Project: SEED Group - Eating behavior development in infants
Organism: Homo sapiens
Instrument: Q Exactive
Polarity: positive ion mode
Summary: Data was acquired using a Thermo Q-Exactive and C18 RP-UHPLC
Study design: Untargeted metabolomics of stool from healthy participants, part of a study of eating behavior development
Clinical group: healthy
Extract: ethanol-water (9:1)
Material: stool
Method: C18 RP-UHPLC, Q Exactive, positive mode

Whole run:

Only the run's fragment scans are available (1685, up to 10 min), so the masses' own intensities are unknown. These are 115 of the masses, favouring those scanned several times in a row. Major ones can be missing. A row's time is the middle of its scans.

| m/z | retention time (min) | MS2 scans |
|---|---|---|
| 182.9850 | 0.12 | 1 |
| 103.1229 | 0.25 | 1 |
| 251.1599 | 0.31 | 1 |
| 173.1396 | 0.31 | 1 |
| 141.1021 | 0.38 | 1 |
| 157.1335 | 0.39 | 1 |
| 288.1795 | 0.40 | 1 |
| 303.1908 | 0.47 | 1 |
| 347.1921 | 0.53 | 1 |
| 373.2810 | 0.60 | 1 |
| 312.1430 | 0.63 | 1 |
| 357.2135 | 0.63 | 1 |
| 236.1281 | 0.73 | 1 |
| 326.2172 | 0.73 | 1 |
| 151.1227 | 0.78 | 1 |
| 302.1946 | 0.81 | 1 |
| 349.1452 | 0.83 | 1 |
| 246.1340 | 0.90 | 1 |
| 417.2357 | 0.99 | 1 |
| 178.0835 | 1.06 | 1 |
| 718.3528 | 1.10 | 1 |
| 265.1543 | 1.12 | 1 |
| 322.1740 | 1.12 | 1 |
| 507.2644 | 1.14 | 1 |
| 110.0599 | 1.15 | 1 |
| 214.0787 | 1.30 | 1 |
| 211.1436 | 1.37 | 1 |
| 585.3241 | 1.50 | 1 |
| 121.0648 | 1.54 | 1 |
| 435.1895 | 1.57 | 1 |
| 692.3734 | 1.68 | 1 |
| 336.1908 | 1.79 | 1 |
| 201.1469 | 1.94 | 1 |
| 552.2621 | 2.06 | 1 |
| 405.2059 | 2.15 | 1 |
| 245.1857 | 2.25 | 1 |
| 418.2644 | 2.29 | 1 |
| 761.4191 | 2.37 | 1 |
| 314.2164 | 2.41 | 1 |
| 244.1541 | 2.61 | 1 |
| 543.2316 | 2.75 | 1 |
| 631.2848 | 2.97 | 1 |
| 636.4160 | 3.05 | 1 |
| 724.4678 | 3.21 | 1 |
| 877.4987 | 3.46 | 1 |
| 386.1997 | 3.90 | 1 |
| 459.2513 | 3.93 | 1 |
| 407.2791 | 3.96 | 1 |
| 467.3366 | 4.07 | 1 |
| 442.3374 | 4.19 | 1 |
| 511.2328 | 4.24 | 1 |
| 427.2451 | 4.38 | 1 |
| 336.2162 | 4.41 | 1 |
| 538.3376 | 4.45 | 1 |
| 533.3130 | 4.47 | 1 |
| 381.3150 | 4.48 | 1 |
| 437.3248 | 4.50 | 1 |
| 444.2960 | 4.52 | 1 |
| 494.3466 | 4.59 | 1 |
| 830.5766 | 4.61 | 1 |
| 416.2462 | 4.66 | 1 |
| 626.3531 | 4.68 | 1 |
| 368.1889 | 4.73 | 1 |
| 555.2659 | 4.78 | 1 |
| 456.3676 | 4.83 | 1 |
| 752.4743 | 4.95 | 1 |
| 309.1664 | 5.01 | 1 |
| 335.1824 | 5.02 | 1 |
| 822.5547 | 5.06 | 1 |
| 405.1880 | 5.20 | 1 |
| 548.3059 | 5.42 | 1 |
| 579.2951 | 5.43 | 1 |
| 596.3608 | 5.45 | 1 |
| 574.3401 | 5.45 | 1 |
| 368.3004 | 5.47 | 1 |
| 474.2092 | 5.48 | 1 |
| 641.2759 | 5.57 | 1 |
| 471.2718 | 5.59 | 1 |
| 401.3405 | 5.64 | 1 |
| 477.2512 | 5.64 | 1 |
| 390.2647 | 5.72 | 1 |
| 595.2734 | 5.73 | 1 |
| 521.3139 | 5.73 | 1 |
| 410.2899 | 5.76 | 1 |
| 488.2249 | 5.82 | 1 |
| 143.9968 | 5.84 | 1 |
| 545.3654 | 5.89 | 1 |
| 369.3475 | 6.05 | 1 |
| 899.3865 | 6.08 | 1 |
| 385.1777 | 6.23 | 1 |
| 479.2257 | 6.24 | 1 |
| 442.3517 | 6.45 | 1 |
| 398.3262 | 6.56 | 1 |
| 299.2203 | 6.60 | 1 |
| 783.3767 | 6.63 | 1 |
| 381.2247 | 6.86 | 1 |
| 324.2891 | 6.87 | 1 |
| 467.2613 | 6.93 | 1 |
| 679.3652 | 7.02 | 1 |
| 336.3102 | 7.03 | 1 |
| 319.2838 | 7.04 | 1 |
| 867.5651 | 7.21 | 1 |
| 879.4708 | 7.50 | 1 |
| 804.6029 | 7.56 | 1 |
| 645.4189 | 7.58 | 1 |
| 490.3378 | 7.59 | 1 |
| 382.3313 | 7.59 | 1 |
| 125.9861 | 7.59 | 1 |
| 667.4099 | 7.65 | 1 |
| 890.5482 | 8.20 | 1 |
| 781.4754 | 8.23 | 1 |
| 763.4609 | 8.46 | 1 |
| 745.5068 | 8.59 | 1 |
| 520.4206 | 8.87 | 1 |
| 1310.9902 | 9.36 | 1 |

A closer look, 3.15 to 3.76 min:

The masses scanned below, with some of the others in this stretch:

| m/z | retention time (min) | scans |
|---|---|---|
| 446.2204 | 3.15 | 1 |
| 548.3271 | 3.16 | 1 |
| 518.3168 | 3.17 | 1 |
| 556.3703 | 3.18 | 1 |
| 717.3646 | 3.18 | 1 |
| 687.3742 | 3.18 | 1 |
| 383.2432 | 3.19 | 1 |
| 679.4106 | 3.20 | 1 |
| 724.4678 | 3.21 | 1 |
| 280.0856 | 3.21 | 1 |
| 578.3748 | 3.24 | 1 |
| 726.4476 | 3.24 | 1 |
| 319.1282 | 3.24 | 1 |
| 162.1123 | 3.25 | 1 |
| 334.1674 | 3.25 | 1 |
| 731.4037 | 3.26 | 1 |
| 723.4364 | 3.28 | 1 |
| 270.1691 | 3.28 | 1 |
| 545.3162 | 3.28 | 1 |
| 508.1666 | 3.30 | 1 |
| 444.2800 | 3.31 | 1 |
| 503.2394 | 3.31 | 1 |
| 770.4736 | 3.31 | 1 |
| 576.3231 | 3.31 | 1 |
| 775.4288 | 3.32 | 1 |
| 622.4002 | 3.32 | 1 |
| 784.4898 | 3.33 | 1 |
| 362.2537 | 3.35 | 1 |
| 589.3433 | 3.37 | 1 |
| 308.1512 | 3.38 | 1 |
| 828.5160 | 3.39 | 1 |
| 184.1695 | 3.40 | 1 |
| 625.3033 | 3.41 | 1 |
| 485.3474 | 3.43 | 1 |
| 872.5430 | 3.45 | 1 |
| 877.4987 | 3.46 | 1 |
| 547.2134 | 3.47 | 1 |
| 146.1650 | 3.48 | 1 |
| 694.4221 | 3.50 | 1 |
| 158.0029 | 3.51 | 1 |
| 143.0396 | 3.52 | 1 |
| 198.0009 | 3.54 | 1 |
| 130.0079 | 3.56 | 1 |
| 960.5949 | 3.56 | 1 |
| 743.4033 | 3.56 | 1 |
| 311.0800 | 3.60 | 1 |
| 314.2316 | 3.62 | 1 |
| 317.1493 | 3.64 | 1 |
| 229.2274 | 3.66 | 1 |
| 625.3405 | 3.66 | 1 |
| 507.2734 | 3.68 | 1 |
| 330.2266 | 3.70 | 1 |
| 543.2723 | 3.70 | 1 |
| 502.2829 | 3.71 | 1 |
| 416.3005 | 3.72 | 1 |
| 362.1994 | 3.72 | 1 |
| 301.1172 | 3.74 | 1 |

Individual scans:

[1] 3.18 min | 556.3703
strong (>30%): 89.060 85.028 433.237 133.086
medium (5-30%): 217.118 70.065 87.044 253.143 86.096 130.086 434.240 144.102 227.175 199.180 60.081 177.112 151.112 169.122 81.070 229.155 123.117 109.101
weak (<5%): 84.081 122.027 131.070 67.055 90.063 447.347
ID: C27H50N5O7+; most likely C27H49N5O7 as [M+H]+. No structure assigned. A better scan would help confirm this.
Peak formulas, by exact mass: 60.081: C3H10N+; 70.065: C4H8N+; 81.070: C6H9+; 84.081: C5H10N+; 85.028: C4H5O2+; 86.096: C5H12N+; 87.044: C4H7O2+; 109.101: C8H13+; 123.117: C9H15+; 130.086: C6H12NO2+; 144.102: C7H14NO2+; 151.112: C10H15O+; 169.122: C10H17O2+; 199.180: C11H23N2O+; 217.118: C9H17N2O4+; 227.175: C12H23N2O2+; 229.155: C11H21N2O3+; 253.143: C14H21O4+

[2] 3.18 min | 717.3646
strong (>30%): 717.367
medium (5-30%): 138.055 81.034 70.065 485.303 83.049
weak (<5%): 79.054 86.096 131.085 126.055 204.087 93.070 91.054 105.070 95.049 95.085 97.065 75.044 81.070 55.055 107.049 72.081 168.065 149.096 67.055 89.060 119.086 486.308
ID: Fragments with one fitting formula: 168.065 C8H10NO3+, 149.096 C10H13O+, 138.055 C7H8NO2+, 131.085 C10H11+, 126.055 C6H8NO2+, 119.086 C9H11+, 107.049 C7H7O+, 105.070 C8H9+, 97.065 C6H9O+, 95.085 C7H11+, 95.049 C6H7O+, 93.070 C7H9+, 91.054 C7H7+, 89.060 C4H9O2+, 86.096 C5H12N+, 83.049 C5H7O+, 81.070 C6H9+, 81.034 C5H5O+, 79.054 C6H7+, 75.044 C3H7O2+, 72.081 C4H10N+, 70.065 C4H8N+, 67.055 C5H7+, 55.055 C4H7+. Commonly read as 91.054 (benzyl or tropylium), 89.060 (polyethylene glycol unit), 86.096 (leucine or isoleucine immonium), though other structures fit. Formula: undetermined. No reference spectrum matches.

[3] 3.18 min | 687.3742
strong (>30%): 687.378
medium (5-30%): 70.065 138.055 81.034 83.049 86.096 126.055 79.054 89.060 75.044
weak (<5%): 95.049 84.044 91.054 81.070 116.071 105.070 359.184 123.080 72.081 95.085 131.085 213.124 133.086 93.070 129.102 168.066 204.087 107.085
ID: Fragments with one fitting formula: 138.055 C7H8NO2+, 133.086 C6H13O3+, 131.085 C10H11+, 129.102 C6H13N2O+, 126.055 C6H8NO2+, 123.080 C8H11O+, 116.071 C5H10NO2+, 107.085 C8H11+, 105.070 C8H9+, 95.085 C7H11+, 95.049 C6H7O+, 93.070 C7H9+, 91.054 C7H7+, 89.060 C4H9O2+, 86.096 C5H12N+, 84.044 C4H6NO+, 83.049 C5H7O+, 81.070 C6H9+, 81.034 C5H5O+, 79.054 C6H7+, 75.044 C3H7O2+, 72.081 C4H10N+, 70.065 C4H8N+. Commonly read as 133.086 (polyethylene glycol unit), 91.054 (benzyl or tropylium), 89.060 (polyethylene glycol unit), though other structures fit. Formula: undetermined. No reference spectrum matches.

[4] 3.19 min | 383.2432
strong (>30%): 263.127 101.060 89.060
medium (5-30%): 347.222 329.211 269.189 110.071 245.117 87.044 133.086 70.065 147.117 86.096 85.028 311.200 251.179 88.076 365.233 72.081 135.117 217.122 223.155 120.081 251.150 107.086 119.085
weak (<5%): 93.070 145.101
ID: Neutral losses: 2 H2O to 347.222, 3 H2O to 329.211. Fragments with one fitting formula: 147.117 C11H15+, 135.117 C10H15+, 133.086 C6H13O3+, 120.081 C8H10N+, 119.085 C9H11+, 110.071 C5H8N3+, 107.086 C8H11+, 101.060 C5H9O2+, 89.060 C4H9O2+, 88.076 C4H10NO+, 87.044 C4H7O2+, 86.096 C5H12N+, 85.028 C4H5O2+, 72.081 C4H10N+, 70.065 C4H8N+. Commonly read as 110.071 (histidine immonium), 89.060 (polyethylene glycol unit), though other structures fit. Formula: undetermined. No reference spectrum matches.

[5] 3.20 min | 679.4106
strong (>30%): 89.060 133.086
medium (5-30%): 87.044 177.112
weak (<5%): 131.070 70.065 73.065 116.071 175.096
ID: [M+H]+ of C30H62O16, probably HO-PEG15-OH, OCCOCCOCCOCCOCCOCCOCCOCCOCCOCCOCCOCCOCCOCCOCCO.
Peak formulas, by exact mass: 87.044: C4H7O2+; 89.060: C4H9O2+; 133.086: C6H13O3+; 177.112: C8H17O4+
Chance of each structure for C30H62O16 [M+H]+: HO-PEG15-OH, OCCOCCOCCOCCOCCOCCOCCOCCOCCOCCOCCOCCOCCOCCOCCO, p=86%; something else, p=14%

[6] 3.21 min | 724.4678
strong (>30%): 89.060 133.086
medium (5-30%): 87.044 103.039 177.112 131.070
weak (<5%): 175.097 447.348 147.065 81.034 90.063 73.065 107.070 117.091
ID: Best ion formula, uncertain: C32H70NO16+.
Peak formulas, by exact mass: 87.044: C4H7O2+; 89.060: C4H9O2+; 103.039: C4H7O3+; 131.070: C6H11O3+; 133.086: C6H13O3+; 177.112: C8H17O4+
Chance of each structure for C32H66O16 [M+NH4]+: OCCOCCOCCOCCOCCOCCOCCOCCCCOCCOCCOCCOCCOCCOCCOCCO (in silico), p=11%; CCOCCOCCOCCOCCOCCOCCOCCOCCOCCOCCOCCOCCOCCOCCOCCO, p=4%; something else, p=85%

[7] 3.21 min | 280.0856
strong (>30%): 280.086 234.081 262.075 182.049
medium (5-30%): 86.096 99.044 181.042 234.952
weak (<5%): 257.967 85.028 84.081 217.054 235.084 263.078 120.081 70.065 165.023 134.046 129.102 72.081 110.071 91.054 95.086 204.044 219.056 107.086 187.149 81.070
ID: C11H14N5O2S+; most likely C11H13N5O2S as [M+H]+. No structure assigned.
Peak formulas, by exact mass: 70.065: C4H8N+; 72.081: C4H10N+; 84.081: C5H10N+ (loss of C6H4N4O2S); 85.028: C4H5O2+ (loss of C7H9N5S); 99.044: C5H7O2+ (loss of C6H7N5S); 120.081: C8H10N+ (loss of C3H4N4O2S); 134.046: C5H4N5+ (loss of C6H10O2S); 165.023: C6H5N4S+ (loss of C5H9NO2); 182.049: C6H8N5S+ (loss of C5H6O2); 217.054: C10H9N4S+ (loss of CH5NO2); 234.081: C10H12N5S+ (loss of CH2O2); 262.075: C11H12N5OS+ (loss of H2O); 280.086: C11H14N5O2S+ precursor
Chance of each structure for C11H13N5O2S [M+H]+: CSc1nc(NCC=C(C)C(=O)O)c2[nH]cnc2n1 (in silico), p=22%; something else, p=78%

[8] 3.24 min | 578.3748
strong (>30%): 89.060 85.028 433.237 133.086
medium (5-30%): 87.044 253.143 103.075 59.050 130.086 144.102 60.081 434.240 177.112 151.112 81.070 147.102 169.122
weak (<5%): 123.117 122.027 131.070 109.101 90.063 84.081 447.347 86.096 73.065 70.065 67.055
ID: C25H56NO13+; most likely C25H52O13 as [M+NH4]+. No structure assigned. Class: Organooxygen compounds. A better scan would help confirm this.
Peak formulas, by exact mass: 59.050: C3H7O+; 81.070: C6H9+; 85.028: C4H5O2+; 87.044: C4H7O2+; 89.060: C4H9O2+; 103.075: C5H11O2+; 123.117: C9H15+; 133.086: C6H13O3+; 147.102: C7H15O3+; 151.112: C10H15O+; 169.122: C10H17O2+; 177.112: C8H17O4+; 253.143: C14H21O4+

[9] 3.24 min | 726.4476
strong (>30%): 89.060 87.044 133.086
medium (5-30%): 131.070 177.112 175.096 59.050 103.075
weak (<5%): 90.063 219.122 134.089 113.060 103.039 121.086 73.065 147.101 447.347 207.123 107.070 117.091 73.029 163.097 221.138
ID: C31H68NO17+; most likely C31H64O17 as [M+NH4]+. No structure assigned.
Peak formulas, by exact mass: 59.050: C3H7O+; 87.044: C4H7O2+; 89.060: C4H9O2+; 103.075: C5H11O2+; 131.070: C6H11O3+; 133.086: C6H13O3+; 175.096: C8H15O4+; 177.112: C8H17O4+

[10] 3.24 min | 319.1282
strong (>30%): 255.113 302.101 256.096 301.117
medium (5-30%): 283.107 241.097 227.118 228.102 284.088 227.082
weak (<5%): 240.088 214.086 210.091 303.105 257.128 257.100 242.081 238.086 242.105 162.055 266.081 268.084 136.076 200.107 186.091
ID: C16H19N2O5+; most likely C16H18N2O5 as [M+H]+. No structure assigned.
Peak formulas, by exact mass: 210.091: C14H12NO+ (loss of C2H7NO4); 214.086: C13H12NO2+ (loss of C3H7NO3); 227.082: C13H11N2O2+ (loss of C3H8O3); 227.118: C14H15N2O+ (loss of C2H4O4); 228.102: C14H14NO2+ (loss of C2H5NO3); 241.097: C14H13N2O2+ (loss of C2H6O3); 255.113: C15H15N2O2+ (loss of CH2O2 + H2O); 257.128: C15H17N2O2+ (loss of CH2O3); 283.107: C16H15N2O3+ (loss of 2 H2O); 301.117: C16H17N2O4+ (loss of H2O)
Chance of each structure for C16H18N2O5 [M+H]+: C=CC1=C(C)C(=O)NC1=CC1(O)NC(=O)C(CCC(=O)O)=C1C, p=16%; C=CC1=C(C)C(=O)NC1(O)C=C1NC(=O)C(CCC(=O)O)=C1C, p=15%; C=CC1=C(C)C(O)(C=C2NC(=O)C(CCC(=O)O)=C2C)NC1=O, p=12%; C=CC1=C(C)C(=CC2(O)NC(=O)C(CCC(=O)O)=C2C)NC1=O, p=12%; something else, p=45%

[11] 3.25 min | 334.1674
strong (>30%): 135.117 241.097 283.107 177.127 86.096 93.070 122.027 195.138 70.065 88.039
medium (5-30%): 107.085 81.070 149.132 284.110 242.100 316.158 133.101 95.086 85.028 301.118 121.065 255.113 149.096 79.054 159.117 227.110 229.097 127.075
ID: Best ion formula, uncertain: C15H28NO5S+.
Peak formulas, by exact mass: 70.065: C4H8N+; 79.054: C6H7+; 81.070: C6H9+; 85.028: C4H5O2+; 86.096: C5H12N+; 88.039: C3H6NO2+; 93.070: C7H9+; 95.086: C7H11+; 107.085: C8H11+; 121.065: C8H9O+; 122.027: C3H8NO2S+; 127.075: C7H11O2+; 133.101: C10H13+; 135.117: C10H15+ (loss of C5H13NO5S); 149.096: C10H13O+; 149.132: C11H17+ (loss of C4H11NO5S); 159.117: C12H15+; 177.127: C12H17O+; 195.138: C12H19O2+ (loss of C3H9NO3S); 227.110: C12H19O2S+ (loss of C3H9NO3); 316.158: C15H26NO4S+ (loss of H2O)

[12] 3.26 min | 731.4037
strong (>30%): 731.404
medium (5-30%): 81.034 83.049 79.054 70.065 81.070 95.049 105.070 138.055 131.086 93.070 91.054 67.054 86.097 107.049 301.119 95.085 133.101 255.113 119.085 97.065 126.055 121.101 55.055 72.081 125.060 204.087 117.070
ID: Elutes with scan 9, and the two masses fit one molecule, C31H64O17, as [M+NH4]+ there and [M+Na]+ here. Going by this scan only: Fragments with one fitting formula: 138.055 C7H8NO2+, 133.101 C10H13+, 131.086 C10H11+, 126.055 C6H8NO2+, 125.060 C7H9O2+, 119.085 C9H11+, 117.070 C9H9+, 107.049 C7H7O+, 105.070 C8H9+, 97.065 C6H9O+, 95.085 C7H11+, 95.049 C6H7O+, 93.070 C7H9+, 91.054 C7H7+, 86.097 C5H12N+, 83.049 C5H7O+, 81.070 C6H9+, 81.034 C5H5O+, 79.054 C6H7+, 72.081 C4H10N+, 70.065 C4H8N+, 67.054 C5H7+, 55.055 C4H7+. Commonly read as 91.054 (benzyl or tropylium), 86.097 (leucine or isoleucine immonium), 70.065 (proline immonium), though other structures fit. Formula: undetermined. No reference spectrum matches.

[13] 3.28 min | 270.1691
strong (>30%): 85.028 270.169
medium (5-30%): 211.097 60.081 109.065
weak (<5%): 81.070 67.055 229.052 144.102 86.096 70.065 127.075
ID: acylcarnitine; CAR 7:2; C14H23NO4; [M+H]+.
Peak formulas, by exact mass: 60.081: C3H10N+; 67.055: C5H7+; 81.070: C6H9+ (loss of C8H15NO4); 85.028: C4H5O2+ (loss of C10H19NO2); 109.065: C7H9O+ (loss of C7H15NO3); 211.097: C11H15O4+ (loss of C3H9N); 270.169: C14H24NO4+ precursor

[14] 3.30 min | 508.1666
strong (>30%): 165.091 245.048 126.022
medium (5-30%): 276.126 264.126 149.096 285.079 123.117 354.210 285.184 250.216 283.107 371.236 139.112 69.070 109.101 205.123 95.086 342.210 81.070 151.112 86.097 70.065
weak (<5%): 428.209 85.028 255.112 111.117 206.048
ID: C21H34NO9S2+; most likely C21H33NO9S2 as [M+H]+. No structure assigned.
Peak formulas, by exact mass: 69.070: C5H9+; 70.065: C4H8N+; 81.070: C6H9+; 85.028: C4H5O2+; 86.097: C5H12N+; 95.086: C7H11+; 109.101: C8H13+; 111.117: C8H15+; 123.117: C9H15+; 126.022: C2H8NO3S+; 139.112: C9H15O+; 149.096: C10H13O+; 151.112: C10H15O+; 165.091: C10H13O2+; 205.123: C13H17O2+; 206.048: C7H12NO4S+; 245.048: C10H13O5S+; 250.216: C16H28NO+; 264.126: C11H22NO4S+; 276.126: C12H22NO4S+; 285.079: C13H17O5S+; 285.184: C19H25O2+; 342.210: C18H32NO3S+ (loss of C3H2O6S); 354.210: C19H32NO3S+ (loss of C2H2O6S); 428.209: C21H34NO6S+ (loss of SO3)
Chance of each structure for C21H33NO9S2 [M+H]+: Cc1c(C)c2c(c(C)c1OS(=O)(=O)O)CCC(C)(CCCC(C)C(=O)NCCS(=O)(=O)O)O2 (in silico), p=17%; CC(=CCc1c(C)c(OS(=O)(=O)O)c(C)c(C)c1O)CCCC(C)C(=O)NCCS(=O)(=O)O (in silico), p=3%; something else, p=80%

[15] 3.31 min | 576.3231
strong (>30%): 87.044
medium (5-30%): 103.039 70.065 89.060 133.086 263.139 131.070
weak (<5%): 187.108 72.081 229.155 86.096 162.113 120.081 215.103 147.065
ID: C24H50NO14+; most likely C24H46O14 as [M+NH4]+. No structure assigned.
Peak formulas, by exact mass: 87.044: C4H7O2+; 89.060: C4H9O2+; 103.039: C4H7O3+; 131.070: C6H11O3+; 133.086: C6H13O3+
Chance of each structure for C24H46O14 [M+NH4]+: CC(=O)OCCOCCOCCOCCOCCOCCOCCOCCOCCOCCOCC(=O)O, p=52%; O=CCOCCOCCOCCOCCOCCOCCOCCOCCOCCOCCOCC(=O)O, p=6%; something else, p=42%

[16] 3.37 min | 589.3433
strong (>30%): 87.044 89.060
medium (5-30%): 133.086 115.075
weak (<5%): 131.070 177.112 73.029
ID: Composition C26H53O14+; not identified further.
Peak formulas, by exact mass: 87.044: C4H7O2+; 89.060: C4H9O2+; 115.075: C6H11O2+; 133.086: C6H13O3+

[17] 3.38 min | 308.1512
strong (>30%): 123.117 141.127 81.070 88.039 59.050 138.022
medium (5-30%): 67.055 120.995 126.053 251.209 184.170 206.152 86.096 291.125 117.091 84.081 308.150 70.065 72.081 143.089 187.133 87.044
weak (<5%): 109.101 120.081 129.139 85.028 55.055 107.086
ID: Best ion formula, uncertain: C13H26NO5S+. A better scan would help confirm this.
Peak formulas, by exact mass: 59.050: C3H7O+; 67.055: C5H7+; 70.065: C4H8N+; 72.081: C4H10N+; 81.070: C6H9+; 84.081: C5H10N+; 85.028: C4H5O2+; 86.096: C5H12N+; 87.044: C4H7O2+; 88.039: C3H6NO2+; 109.101: C8H13+ (loss of C5H13NO5S); 117.091: C6H13O2+ (loss of C7H13NO3S); 120.081: C8H10N+; 120.995: C3H5O3S+ (loss of C10H21NO2); 123.117: C9H15+ (loss of C4H11NO5S); 138.022: C3H8NO3S+ (loss of C10H18O2); 141.127: C9H17O+ (loss of C4H9NO4S); 143.089: C8H15S+ (loss of C5H11NO5); 184.170: C11H22NO+ (loss of C2H4O4S); 187.133: C10H19O3+ (loss of C3H7NO2S); 291.125: C13H23O5S+ (loss of NH3); 308.150: C13H26NO5S+ precursor

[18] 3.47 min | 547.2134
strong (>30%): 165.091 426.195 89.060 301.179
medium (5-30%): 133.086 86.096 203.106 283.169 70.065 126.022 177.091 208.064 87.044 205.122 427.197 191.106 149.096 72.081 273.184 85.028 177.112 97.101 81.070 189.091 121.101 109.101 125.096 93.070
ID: Fragments with one fitting formula: 149.096 C10H13O+, 133.086 C6H13O3+, 125.096 C8H13O+, 109.101 C8H13+, 97.101 C7H13+, 93.070 C7H9+, 89.060 C4H9O2+, 87.044 C4H7O2+, 86.096 C5H12N+, 85.028 C4H5O2+, 81.070 C6H9+, 72.081 C4H10N+, 70.065 C4H8N+. Commonly read as 133.086 (polyethylene glycol unit), 89.060 (polyethylene glycol unit), 86.096 (leucine or isoleucine immonium), though other structures fit. Tentative formulas, best first: C24H39N2O8S2+ 0.11. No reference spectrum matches.

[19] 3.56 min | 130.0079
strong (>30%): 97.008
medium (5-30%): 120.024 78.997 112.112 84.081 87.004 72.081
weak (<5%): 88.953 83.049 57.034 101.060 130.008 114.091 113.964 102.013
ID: Likely aluminium adduct ion: AlC3H5NO3+.

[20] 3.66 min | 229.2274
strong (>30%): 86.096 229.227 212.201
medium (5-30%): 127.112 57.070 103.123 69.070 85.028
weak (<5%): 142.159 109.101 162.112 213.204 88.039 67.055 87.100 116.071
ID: [M+H]+ of C13H28N2O; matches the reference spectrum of CCCCCCCC(=O)NCCCCCN.
Peak formulas, by exact mass: 57.070: C4H9+ (loss of C9H20N2O); 67.055: C5H7+; 69.070: C5H9+ (loss of C8H20N2O); 86.096: C5H12N+ (loss of C8H17NO); 103.123: C5H15N2+ (loss of C8H14O); 109.101: C8H13+; 127.112: C8H15O+ (loss of C5H14N2); 212.201: C13H26NO+ (loss of NH3); 229.227: C13H29N2O+ precursor

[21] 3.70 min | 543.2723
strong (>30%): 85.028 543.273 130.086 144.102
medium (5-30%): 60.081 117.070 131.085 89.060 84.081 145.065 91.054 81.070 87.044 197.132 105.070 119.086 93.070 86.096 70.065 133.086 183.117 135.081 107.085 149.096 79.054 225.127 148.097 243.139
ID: Fragments with one fitting formula: 149.096 C10H13O+, 148.097 C6H14NO3+, 144.102 C7H14NO2+, 135.081 C9H11O+, 133.086 C6H13O3+, 131.085 C10H11+, 130.086 C6H12NO2+, 119.086 C9H11+, 117.070 C9H9+, 107.085 C8H11+, 105.070 C8H9+, 93.070 C7H9+, 91.054 C7H7+, 89.060 C4H9O2+, 87.044 C4H7O2+, 86.096 C5H12N+, 85.028 C4H5O2+, 84.081 C5H10N+, 81.070 C6H9+, 79.054 C6H7+, 70.065 C4H8N+, 60.081 C3H10N+. Commonly read as 89.060 (polyethylene glycol unit), 85.028 (the acylcarnitine marker), 84.081 (lysine or pipecolate immonium), though other structures fit. Tentative formulas, best first: C26H43N2O8S+ 0.48. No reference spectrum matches.

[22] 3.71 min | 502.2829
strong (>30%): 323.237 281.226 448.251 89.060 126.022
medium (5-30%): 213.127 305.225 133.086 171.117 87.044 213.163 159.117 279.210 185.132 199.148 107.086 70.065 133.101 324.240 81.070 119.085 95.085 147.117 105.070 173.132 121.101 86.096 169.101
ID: [M+H]+ of C25H43NO7S; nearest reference CC(CC(=O)NCCS(=O)(=O)O)C1CCC2C3C(O)CC4CC(O)CCC4(C)C3CC(O)C12C, or a close isomer.
Peak formulas, by exact mass: 119.085: C9H11+; 126.022: C2H8NO3S+; 133.101: C10H13+; 147.117: C11H15+; 159.117: C12H15+; 169.101: C13H13+; 171.117: C13H15+; 173.132: C13H17+; 185.132: C14H17+; 199.148: C15H19+; 213.127: C15H17O+; 213.163: C16H21+; 305.225: C23H29+; 323.237: C23H31O+; 448.251: C25H38NO4S+ (loss of 3 H2O)

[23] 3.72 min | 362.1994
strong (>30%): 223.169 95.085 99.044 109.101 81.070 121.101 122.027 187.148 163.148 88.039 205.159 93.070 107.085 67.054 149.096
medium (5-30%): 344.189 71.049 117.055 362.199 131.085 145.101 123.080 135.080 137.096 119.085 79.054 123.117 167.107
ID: C17H32NO5S+; most likely C17H31NO5S as [M+H]+. No structure assigned.
Peak formulas, by exact mass: 67.054: C5H7+; 71.049: C4H7O+; 79.054: C6H7+; 81.070: C6H9+; 88.039: C3H6NO2+; 93.070: C7H9+; 95.085: C7H11+; 99.044: C5H7O2+; 107.085: C8H11+; 109.101: C8H13+; 117.055: C5H9O3+; 119.085: C9H11+; 122.027: C3H8NO2S+; 123.080: C8H11O+; 123.117: C9H15+; 131.085: C10H11+; 135.080: C9H11O+; 137.096: C9H13O+; 145.101: C11H13+; 149.096: C10H13O+; 163.148: C12H19+ (loss of C5H13NO5S); 167.107: C10H15O2+ (loss of C7H17NO3S); 187.148: C14H19+; 205.159: C14H21O+; 223.169: C14H23O2+ (loss of C3H9NO3S); 344.189: C17H30NO4S+ (loss of H2O); 362.199: C17H32NO5S+ precursor

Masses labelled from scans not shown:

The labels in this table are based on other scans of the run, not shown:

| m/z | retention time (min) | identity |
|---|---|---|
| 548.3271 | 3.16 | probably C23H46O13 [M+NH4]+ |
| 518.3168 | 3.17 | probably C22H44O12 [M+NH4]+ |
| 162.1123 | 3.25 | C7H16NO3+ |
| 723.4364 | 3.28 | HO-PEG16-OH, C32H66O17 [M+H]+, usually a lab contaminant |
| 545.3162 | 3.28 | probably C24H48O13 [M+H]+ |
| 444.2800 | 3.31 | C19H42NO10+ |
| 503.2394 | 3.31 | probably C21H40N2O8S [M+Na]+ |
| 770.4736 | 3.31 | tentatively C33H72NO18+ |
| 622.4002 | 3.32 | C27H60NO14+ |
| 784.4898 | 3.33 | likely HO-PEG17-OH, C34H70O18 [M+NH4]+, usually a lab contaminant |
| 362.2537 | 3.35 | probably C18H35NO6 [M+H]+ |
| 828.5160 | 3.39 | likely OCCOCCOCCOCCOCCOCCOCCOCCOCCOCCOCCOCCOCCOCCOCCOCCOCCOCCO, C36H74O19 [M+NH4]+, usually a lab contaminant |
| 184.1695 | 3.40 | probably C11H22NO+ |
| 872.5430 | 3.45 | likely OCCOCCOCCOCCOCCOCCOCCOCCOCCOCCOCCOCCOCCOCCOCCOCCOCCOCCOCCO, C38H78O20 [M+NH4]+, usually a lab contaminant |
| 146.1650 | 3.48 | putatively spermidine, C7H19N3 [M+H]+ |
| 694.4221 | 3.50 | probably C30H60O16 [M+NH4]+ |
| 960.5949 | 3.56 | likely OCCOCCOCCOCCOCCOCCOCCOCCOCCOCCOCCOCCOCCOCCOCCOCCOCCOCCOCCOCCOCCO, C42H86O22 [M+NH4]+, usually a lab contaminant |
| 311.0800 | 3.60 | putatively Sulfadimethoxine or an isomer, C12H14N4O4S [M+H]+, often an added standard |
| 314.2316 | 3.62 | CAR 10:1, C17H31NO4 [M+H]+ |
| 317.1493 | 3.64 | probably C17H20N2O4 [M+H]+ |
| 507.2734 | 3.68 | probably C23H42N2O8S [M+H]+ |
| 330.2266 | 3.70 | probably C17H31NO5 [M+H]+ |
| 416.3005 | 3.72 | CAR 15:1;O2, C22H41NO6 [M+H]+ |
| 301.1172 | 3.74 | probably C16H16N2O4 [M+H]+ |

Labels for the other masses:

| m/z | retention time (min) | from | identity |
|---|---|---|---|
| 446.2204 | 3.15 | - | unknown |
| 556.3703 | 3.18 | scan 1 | probably C27H49N5O7 [M+H]+ |
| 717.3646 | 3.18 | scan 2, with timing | probably [M+K]+ of the molecule that gives 679.4106 (likely HO-PEG15-OH), usually a lab contaminant |
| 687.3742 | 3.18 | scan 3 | unknown |
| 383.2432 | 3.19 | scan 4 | unknown |
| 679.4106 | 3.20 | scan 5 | likely HO-PEG15-OH, C30H62O16 [M+H]+, usually a lab contaminant |
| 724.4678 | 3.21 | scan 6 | tentatively C32H70NO16+, in a PEG-type series, so probably a contaminant |
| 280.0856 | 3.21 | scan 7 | probably C11H13N5O2S [M+H]+ |
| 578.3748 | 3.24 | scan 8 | probably C25H52O13 [M+NH4]+ |
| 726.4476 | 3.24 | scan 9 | probably C31H64O17 [M+NH4]+ |
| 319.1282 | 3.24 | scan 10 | probably C16H18N2O5 [M+H]+ |
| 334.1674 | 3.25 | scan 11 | tentatively C15H28NO5S+ |
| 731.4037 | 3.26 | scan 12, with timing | probably [M+Na]+ of the molecule that gives 726.4476 (C31H64O17) |
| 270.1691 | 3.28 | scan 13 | CAR 7:2, C14H23NO4 [M+H]+ |
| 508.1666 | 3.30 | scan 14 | probably C21H33NO9S2 [M+H]+ |
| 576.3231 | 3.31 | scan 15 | probably C24H46O14 [M+NH4]+ |
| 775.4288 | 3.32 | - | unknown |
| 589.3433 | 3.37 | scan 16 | C26H53O14+ |
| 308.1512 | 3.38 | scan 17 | tentatively C13H26NO5S+ |
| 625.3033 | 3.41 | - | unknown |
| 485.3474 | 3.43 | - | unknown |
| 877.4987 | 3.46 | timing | probably [M+Na]+ of the molecule that gives 872.5430 (C38H78O20), usually a lab contaminant |
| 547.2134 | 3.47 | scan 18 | unknown |
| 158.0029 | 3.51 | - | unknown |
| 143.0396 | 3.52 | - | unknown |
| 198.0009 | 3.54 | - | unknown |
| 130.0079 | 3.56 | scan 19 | probably an aluminium adduct ion |
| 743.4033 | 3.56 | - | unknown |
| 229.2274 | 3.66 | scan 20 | putatively CCCCCCCC(=O)NCCCCCN, C13H28N2O [M+H]+ |
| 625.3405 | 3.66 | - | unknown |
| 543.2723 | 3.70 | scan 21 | unknown |
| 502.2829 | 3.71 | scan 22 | tentatively CC(CC(=O)NCCS(=O)(=O)O)C1CCC2C3C(O)CC4CC(O)CCC4(C)C3CC(O)C12C or an isomer, C25H43NO7S [M+H]+ |
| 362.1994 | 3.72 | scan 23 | probably C17H31NO5S [M+H]+ |

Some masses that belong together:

- At 3.20 min, 2 masses probably come from one molecule, likely HO-PEG15-OH (C30H62O16), usually a lab contaminant: 679.4106 [M+H]+ and 717.3646 [M+K]+.
- At 3.24 min, 2 masses probably come from one molecule, C31H64O17: 726.4476 [M+NH4]+ and 731.4037 [M+Na]+.
- At 3.45 min, 2 masses probably come from one molecule, likely OCCOCCOCCOCCOCCOCCOCCOCCOCCOCCOCCOCCOCCOCCOCCOCCOCCOCCOCCO (C38H78O20), usually a lab contaminant: 872.5430 [M+NH4]+ and 877.4987 [M+Na]+.